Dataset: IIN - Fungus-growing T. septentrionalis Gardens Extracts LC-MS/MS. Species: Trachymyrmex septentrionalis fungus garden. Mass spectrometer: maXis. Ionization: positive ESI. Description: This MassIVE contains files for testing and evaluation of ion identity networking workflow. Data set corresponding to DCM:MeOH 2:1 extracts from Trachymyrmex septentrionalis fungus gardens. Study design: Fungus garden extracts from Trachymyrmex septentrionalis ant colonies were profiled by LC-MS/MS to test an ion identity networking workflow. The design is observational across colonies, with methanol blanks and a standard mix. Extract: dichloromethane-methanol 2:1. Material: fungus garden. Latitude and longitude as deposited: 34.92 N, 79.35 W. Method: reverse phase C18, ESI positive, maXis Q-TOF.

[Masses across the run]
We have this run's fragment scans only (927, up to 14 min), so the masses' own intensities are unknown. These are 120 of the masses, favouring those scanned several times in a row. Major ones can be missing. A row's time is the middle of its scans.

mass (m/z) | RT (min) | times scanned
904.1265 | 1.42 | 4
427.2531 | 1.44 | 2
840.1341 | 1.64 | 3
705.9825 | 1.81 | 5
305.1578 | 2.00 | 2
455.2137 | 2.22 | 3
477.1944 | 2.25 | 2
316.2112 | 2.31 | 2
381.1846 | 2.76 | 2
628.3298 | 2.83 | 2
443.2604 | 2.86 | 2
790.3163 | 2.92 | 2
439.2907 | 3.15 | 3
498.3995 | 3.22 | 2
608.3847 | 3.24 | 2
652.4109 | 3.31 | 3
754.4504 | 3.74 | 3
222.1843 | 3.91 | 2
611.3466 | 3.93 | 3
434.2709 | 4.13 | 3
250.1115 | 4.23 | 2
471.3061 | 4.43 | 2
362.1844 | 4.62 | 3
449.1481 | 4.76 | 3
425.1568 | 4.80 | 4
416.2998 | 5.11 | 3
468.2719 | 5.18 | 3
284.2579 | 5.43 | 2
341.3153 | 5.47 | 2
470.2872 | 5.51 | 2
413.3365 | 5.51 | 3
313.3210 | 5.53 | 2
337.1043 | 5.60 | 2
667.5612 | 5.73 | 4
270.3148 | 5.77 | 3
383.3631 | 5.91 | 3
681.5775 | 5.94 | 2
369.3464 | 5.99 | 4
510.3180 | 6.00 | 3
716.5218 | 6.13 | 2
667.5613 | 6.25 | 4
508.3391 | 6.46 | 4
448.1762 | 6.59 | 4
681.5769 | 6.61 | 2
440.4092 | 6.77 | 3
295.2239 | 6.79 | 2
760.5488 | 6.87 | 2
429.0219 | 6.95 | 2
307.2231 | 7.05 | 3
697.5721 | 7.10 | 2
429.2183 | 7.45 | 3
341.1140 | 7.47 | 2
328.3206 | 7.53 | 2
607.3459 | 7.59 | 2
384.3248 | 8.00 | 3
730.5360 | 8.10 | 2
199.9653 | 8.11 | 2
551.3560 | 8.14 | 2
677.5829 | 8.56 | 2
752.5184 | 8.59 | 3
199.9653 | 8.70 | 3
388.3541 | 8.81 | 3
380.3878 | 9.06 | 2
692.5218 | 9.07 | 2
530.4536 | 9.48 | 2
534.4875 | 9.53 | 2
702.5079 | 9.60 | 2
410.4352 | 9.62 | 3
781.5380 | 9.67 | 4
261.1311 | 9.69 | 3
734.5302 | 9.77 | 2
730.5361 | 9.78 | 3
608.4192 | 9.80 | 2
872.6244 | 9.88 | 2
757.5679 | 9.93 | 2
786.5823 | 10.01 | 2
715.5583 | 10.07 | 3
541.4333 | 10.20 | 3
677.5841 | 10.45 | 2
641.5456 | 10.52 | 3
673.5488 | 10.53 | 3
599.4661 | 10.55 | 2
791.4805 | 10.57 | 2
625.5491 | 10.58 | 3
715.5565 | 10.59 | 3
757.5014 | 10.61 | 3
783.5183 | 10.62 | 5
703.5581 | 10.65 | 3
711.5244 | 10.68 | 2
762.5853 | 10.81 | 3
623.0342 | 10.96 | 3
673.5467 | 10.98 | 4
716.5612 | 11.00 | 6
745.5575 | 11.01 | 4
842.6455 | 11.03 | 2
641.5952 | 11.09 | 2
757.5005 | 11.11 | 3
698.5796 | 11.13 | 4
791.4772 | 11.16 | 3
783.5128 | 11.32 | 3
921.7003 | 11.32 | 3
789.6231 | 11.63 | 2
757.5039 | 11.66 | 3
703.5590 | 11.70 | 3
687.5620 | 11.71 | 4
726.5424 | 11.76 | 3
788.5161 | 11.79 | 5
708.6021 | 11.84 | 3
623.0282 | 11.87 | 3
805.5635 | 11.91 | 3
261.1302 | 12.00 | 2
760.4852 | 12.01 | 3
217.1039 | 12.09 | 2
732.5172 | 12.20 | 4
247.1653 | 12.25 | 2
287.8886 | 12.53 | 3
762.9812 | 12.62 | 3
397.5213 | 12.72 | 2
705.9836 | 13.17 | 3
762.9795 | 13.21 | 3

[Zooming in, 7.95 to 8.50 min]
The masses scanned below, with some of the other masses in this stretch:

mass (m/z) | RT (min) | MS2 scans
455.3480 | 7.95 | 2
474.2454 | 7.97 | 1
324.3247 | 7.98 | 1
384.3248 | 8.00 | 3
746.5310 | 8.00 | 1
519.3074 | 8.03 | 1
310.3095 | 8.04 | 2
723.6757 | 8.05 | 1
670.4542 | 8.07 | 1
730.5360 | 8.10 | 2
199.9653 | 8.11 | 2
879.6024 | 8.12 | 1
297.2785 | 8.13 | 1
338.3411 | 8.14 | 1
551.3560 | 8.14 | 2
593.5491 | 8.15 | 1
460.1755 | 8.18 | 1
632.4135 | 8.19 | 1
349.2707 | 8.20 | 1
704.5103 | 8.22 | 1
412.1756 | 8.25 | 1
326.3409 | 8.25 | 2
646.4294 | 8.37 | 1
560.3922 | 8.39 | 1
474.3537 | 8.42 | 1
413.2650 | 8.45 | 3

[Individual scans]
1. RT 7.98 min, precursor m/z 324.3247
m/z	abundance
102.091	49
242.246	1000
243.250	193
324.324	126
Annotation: Ion C21H42NO+, likely [M+H]+ of C21H41NO; structure open. (p = 0.99).
Possible structures for C21H41NO [M+H]+ (probability):
- CCCCCCCCCCCCCCC(=O)NC1CCCCC1 (in silico) 0.23
- none of these 0.77
Peak assignments:
- 324.324: C21H42NO+ precursor
- 242.246: C15H32NO+ (loss of C6H10)
- 102.091: C5H12NO+

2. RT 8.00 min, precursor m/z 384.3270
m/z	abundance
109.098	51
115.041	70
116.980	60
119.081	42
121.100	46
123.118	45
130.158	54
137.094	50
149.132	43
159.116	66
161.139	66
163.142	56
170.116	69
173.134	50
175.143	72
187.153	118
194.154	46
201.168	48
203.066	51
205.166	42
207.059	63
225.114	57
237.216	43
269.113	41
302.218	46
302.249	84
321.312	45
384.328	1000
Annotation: By mass alone: 161.139 C6H17N4O+, 149.132 C11H17+, 130.158 C8H20N+, 123.118 C9H15+, 119.081 C4H11N2O2+. No formula scored well. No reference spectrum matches.

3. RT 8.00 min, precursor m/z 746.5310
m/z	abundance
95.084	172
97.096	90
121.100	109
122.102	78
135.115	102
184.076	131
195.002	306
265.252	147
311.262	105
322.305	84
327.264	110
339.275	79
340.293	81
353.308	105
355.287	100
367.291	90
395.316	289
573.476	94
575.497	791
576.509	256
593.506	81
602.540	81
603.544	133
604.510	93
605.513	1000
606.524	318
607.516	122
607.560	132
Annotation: Ion formula probably C40H77NO9P+. (p = 0.75). Class: Glycerophospholipids.
Peak assignments:
- 606.524: C34H73NO5P+ (loss of C6H4O4)
- 605.513: C38H69O5+ (loss of C2H8NO4P)
- 593.506: C37H70O3P+ (loss of C3H7NO6)
- 576.509: C33H71NO4P+ (loss of C7H6O5)
- 395.316: C24H43O4+
- 265.252: C18H33O+
- 184.076: C12H10NO+
- 95.084: C7H11+

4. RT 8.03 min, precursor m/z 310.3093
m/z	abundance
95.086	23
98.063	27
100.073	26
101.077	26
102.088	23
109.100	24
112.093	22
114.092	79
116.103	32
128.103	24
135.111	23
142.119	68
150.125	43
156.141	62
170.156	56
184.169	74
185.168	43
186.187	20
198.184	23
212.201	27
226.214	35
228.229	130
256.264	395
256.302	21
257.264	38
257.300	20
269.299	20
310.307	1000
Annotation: Ion C20H40NO+, likely [M+H]+ of C20H39NO; structure open. (p = 0.76).
Possible structures for C20H39NO [M+H]+ (probability):
- N-pentylpentadec-9-enamide, CCCCCC=CCCCCCCCC(=O)NCCCCC 0.10
- none of these 0.90
Peak assignments:
- 310.307: C20H40NO+ precursor
- 256.302: C17H38N+ (loss of C3H2O)
- 256.264: C16H34NO+ (loss of C4H6)
- 212.201: C13H26NO+ (loss of C7H14)
- 198.184: C12H24NO+ (loss of C8H16)
- 184.169: C11H22NO+ (loss of C9H18)
- 114.092: C6H12NO+ (loss of C14H28)
- 109.100: C8H13+
- 95.086: C7H11+

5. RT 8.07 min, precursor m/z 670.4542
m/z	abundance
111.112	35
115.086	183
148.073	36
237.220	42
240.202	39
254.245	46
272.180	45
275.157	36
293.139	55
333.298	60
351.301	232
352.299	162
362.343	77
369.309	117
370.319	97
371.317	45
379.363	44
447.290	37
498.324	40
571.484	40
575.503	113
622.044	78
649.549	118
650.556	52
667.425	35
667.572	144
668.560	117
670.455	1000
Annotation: By mass alone: 115.086 C5H11N2O+. No formula scored well. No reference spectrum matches.

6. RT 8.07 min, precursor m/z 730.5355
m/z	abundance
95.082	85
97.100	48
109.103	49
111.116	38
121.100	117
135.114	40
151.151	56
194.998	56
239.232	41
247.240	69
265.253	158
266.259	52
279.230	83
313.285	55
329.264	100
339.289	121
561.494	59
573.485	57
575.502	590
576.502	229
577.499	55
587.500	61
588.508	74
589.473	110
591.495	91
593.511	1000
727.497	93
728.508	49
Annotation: Ion formula probably C40H77NO8P+. (p = 0.80). Class: Glycerophospholipids.
Peak assignments:
- 593.511: C37H69O5+ (loss of C3H8NO3P)
- 591.495: C37H67O5+ (loss of C3H10NO3P)
- 589.473: C37H66O3P+
- 588.508: C34H71NO4P+ (loss of C6H6O4)
- 587.500: C38H67O4+
- 575.502: C37H67O4+ (loss of C3H10NO4P)
- 573.485: C37H65O4+
- 339.289: C21H39O3+
- 279.230: C18H31O2+
- 265.253: C18H33O+
- 121.100: C9H13+
- 97.100: C7H13+

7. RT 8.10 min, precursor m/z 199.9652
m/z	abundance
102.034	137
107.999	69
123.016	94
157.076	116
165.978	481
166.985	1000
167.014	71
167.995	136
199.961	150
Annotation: Ion C7H6NS3+, likely [M+H]+ of C7H5NS3; structure open. (p = 0.96).
Possible structures for C7H5NS3 [M+H]+ (probability):
- 2-(disulfanyl)-1,3-benzothiazole, SSc1nc2ccccc2s1 0.21
- none of these 0.79
Peak assignments:
- 165.978: C7H4NS2+ (loss of H2S)
- 102.034: C7H4N+ (loss of H2S3)

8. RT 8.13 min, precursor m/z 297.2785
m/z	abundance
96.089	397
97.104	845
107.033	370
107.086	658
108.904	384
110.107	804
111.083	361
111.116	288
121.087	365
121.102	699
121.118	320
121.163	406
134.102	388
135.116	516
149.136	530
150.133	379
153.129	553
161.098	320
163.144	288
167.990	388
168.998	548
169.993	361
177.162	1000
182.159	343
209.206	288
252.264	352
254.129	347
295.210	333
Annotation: Ion formula probably C19H37O2+. Much of the strong signal is not assigned to this ion.

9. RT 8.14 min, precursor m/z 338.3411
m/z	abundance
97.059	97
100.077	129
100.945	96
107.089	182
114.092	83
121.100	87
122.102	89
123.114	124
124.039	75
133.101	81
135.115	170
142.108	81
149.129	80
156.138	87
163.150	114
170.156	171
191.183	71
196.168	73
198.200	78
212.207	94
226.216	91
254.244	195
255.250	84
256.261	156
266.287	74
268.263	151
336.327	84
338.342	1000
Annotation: Composition C22H44NO+; not identified further. A better scan would help confirm this.

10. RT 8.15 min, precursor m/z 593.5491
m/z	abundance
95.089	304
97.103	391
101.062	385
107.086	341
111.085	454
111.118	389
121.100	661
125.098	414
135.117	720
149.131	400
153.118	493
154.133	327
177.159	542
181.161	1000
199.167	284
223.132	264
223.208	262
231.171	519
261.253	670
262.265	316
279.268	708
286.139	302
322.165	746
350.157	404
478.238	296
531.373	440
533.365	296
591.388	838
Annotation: Ion formula probably C38H73O4+. Much of the strong signal is not assigned to this ion.

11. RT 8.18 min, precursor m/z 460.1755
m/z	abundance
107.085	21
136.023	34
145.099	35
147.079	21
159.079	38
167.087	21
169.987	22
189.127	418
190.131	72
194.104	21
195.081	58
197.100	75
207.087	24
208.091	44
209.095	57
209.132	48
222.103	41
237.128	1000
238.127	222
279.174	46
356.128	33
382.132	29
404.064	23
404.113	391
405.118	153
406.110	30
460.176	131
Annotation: Mass differences fit C4H8 to 404.113. Tentative formulas, best first: C19H30N3O8S+, score 0.11. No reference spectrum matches.

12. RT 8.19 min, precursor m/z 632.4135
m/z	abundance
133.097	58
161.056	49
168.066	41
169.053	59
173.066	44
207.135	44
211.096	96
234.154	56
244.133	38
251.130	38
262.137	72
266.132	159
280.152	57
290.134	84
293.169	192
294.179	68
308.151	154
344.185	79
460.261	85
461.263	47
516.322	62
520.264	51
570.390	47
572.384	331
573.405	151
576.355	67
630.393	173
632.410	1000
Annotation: Mass differences fit C4H8 to 576.355. No formula scored well. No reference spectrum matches.

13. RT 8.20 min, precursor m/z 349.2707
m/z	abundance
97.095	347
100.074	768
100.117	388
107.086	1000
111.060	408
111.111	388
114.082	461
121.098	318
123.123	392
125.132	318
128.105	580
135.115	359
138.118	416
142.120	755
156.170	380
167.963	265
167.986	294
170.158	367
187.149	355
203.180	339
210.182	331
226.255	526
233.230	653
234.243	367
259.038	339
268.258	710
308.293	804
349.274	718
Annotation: By mass alone: 125.132 C9H17+, 107.086 C8H11+. No formula scored well. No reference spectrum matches.

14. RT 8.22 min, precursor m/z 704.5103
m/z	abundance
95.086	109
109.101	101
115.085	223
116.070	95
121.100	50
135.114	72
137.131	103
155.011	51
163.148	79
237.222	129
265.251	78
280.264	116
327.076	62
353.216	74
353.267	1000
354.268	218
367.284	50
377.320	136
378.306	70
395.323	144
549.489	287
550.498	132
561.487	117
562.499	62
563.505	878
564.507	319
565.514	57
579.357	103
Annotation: By mass alone: 163.148 C12H19+, 116.070 C5H10NO2+, 115.085 C5H11N2O+, 109.101 C8H13+, 95.086 C7H11+. No formula scored well. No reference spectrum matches.

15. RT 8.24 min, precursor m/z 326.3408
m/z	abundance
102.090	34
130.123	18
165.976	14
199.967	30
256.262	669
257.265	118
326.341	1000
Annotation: Ion C21H44NO+, likely [M+H]+ of C21H43NO; structure open. (p = 0.98). Class: Fatty Acyls.
Possible structures for C21H43NO [M+H]+ (probability):
- amylamine-C16:0, CCCCCCCCCCCCCCCC(=O)NCCCCC 0.16
- N-(3-methylbutyl)hexadecanamide, CCCCCCCCCCCCCCCC(=O)NCCC(C)C 0.10
- CCCCCCCCCCCCCCCC(=O)NCC(C)CC (in silico) 0.06
- none of these 0.68
Peak assignments:
- 326.341: C21H44NO+ precursor
- 256.262: C16H34NO+ (loss of C5H10)
- 102.090: C5H12NO+

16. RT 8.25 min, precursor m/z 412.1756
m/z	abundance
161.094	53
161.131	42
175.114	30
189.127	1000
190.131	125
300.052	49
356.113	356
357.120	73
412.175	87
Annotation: Likely metal adduct ion. (p = 0.54)

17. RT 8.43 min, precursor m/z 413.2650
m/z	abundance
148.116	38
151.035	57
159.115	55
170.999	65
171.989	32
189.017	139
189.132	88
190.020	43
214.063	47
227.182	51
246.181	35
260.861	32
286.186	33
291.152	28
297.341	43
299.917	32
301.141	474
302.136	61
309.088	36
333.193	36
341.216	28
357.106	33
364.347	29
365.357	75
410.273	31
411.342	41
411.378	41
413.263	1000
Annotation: [M+Na]+ of C24H38O4; a weak lead is Dioctyl Phthalate, CCCCCCCCOC(=O)c1ccccc1C(=O)OCCCCCCCC or something close to it. (p = 0.57). Class: Benzene and substituted derivatives.
Peak assignments:
- 413.263: C24H38NaO4+ precursor
- 301.141: C16H22NaO4+ (loss of C8H16)
- 151.035: C6H8NaO3+

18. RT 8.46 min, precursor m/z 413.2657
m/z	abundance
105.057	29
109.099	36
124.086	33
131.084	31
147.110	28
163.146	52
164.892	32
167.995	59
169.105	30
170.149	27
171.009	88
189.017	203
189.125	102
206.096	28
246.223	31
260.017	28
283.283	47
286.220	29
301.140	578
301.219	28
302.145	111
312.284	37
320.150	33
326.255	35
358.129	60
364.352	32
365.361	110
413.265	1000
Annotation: [M+Na]+ of C24H38O4; a weak lead is Diisooctyl phthalate, CC(C)CCCCCOC(=O)c1ccccc1C(=O)OCCCCCC(C)C or something close to it. (p = 0.55). Class: Benzene and substituted derivatives.
Peak assignments:
- 413.265: C24H38NaO4+ precursor
- 301.140: C16H22NaO4+ (loss of C8H16)
- 189.125: C11H18NaO+

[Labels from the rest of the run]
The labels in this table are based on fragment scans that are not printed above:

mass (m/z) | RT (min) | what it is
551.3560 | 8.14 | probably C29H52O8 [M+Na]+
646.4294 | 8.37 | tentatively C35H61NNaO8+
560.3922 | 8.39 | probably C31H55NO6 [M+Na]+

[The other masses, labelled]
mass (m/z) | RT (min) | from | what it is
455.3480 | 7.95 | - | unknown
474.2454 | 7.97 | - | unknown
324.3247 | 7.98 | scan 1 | probably C21H41NO [M+H]+
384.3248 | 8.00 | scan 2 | unknown
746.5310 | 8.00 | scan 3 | tentatively C40H77NO9P+
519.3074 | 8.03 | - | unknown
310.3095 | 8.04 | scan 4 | probably C20H39NO [M+H]+
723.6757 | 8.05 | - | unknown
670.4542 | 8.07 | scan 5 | unknown
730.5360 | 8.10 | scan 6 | tentatively C40H77NO8P+
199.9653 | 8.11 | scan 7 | probably C7H5NS3 [M+H]+
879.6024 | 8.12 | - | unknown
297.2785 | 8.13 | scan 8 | tentatively C19H37O2+ (the spectrum may be mixed)
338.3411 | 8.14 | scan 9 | probably C22H44NO+
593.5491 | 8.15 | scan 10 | tentatively C38H73O4+ (the spectrum may be mixed)
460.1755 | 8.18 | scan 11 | unknown
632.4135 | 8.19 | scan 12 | unknown
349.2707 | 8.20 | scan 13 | unknown
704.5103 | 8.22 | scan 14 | unknown
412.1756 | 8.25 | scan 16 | probably a metal adduct ion
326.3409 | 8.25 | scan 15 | probably C21H43NO [M+H]+
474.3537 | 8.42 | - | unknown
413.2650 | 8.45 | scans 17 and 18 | tentatively Dioctyl Phthalate or an isomer, C24H38O4 [M+Na]+, usually a lab contaminant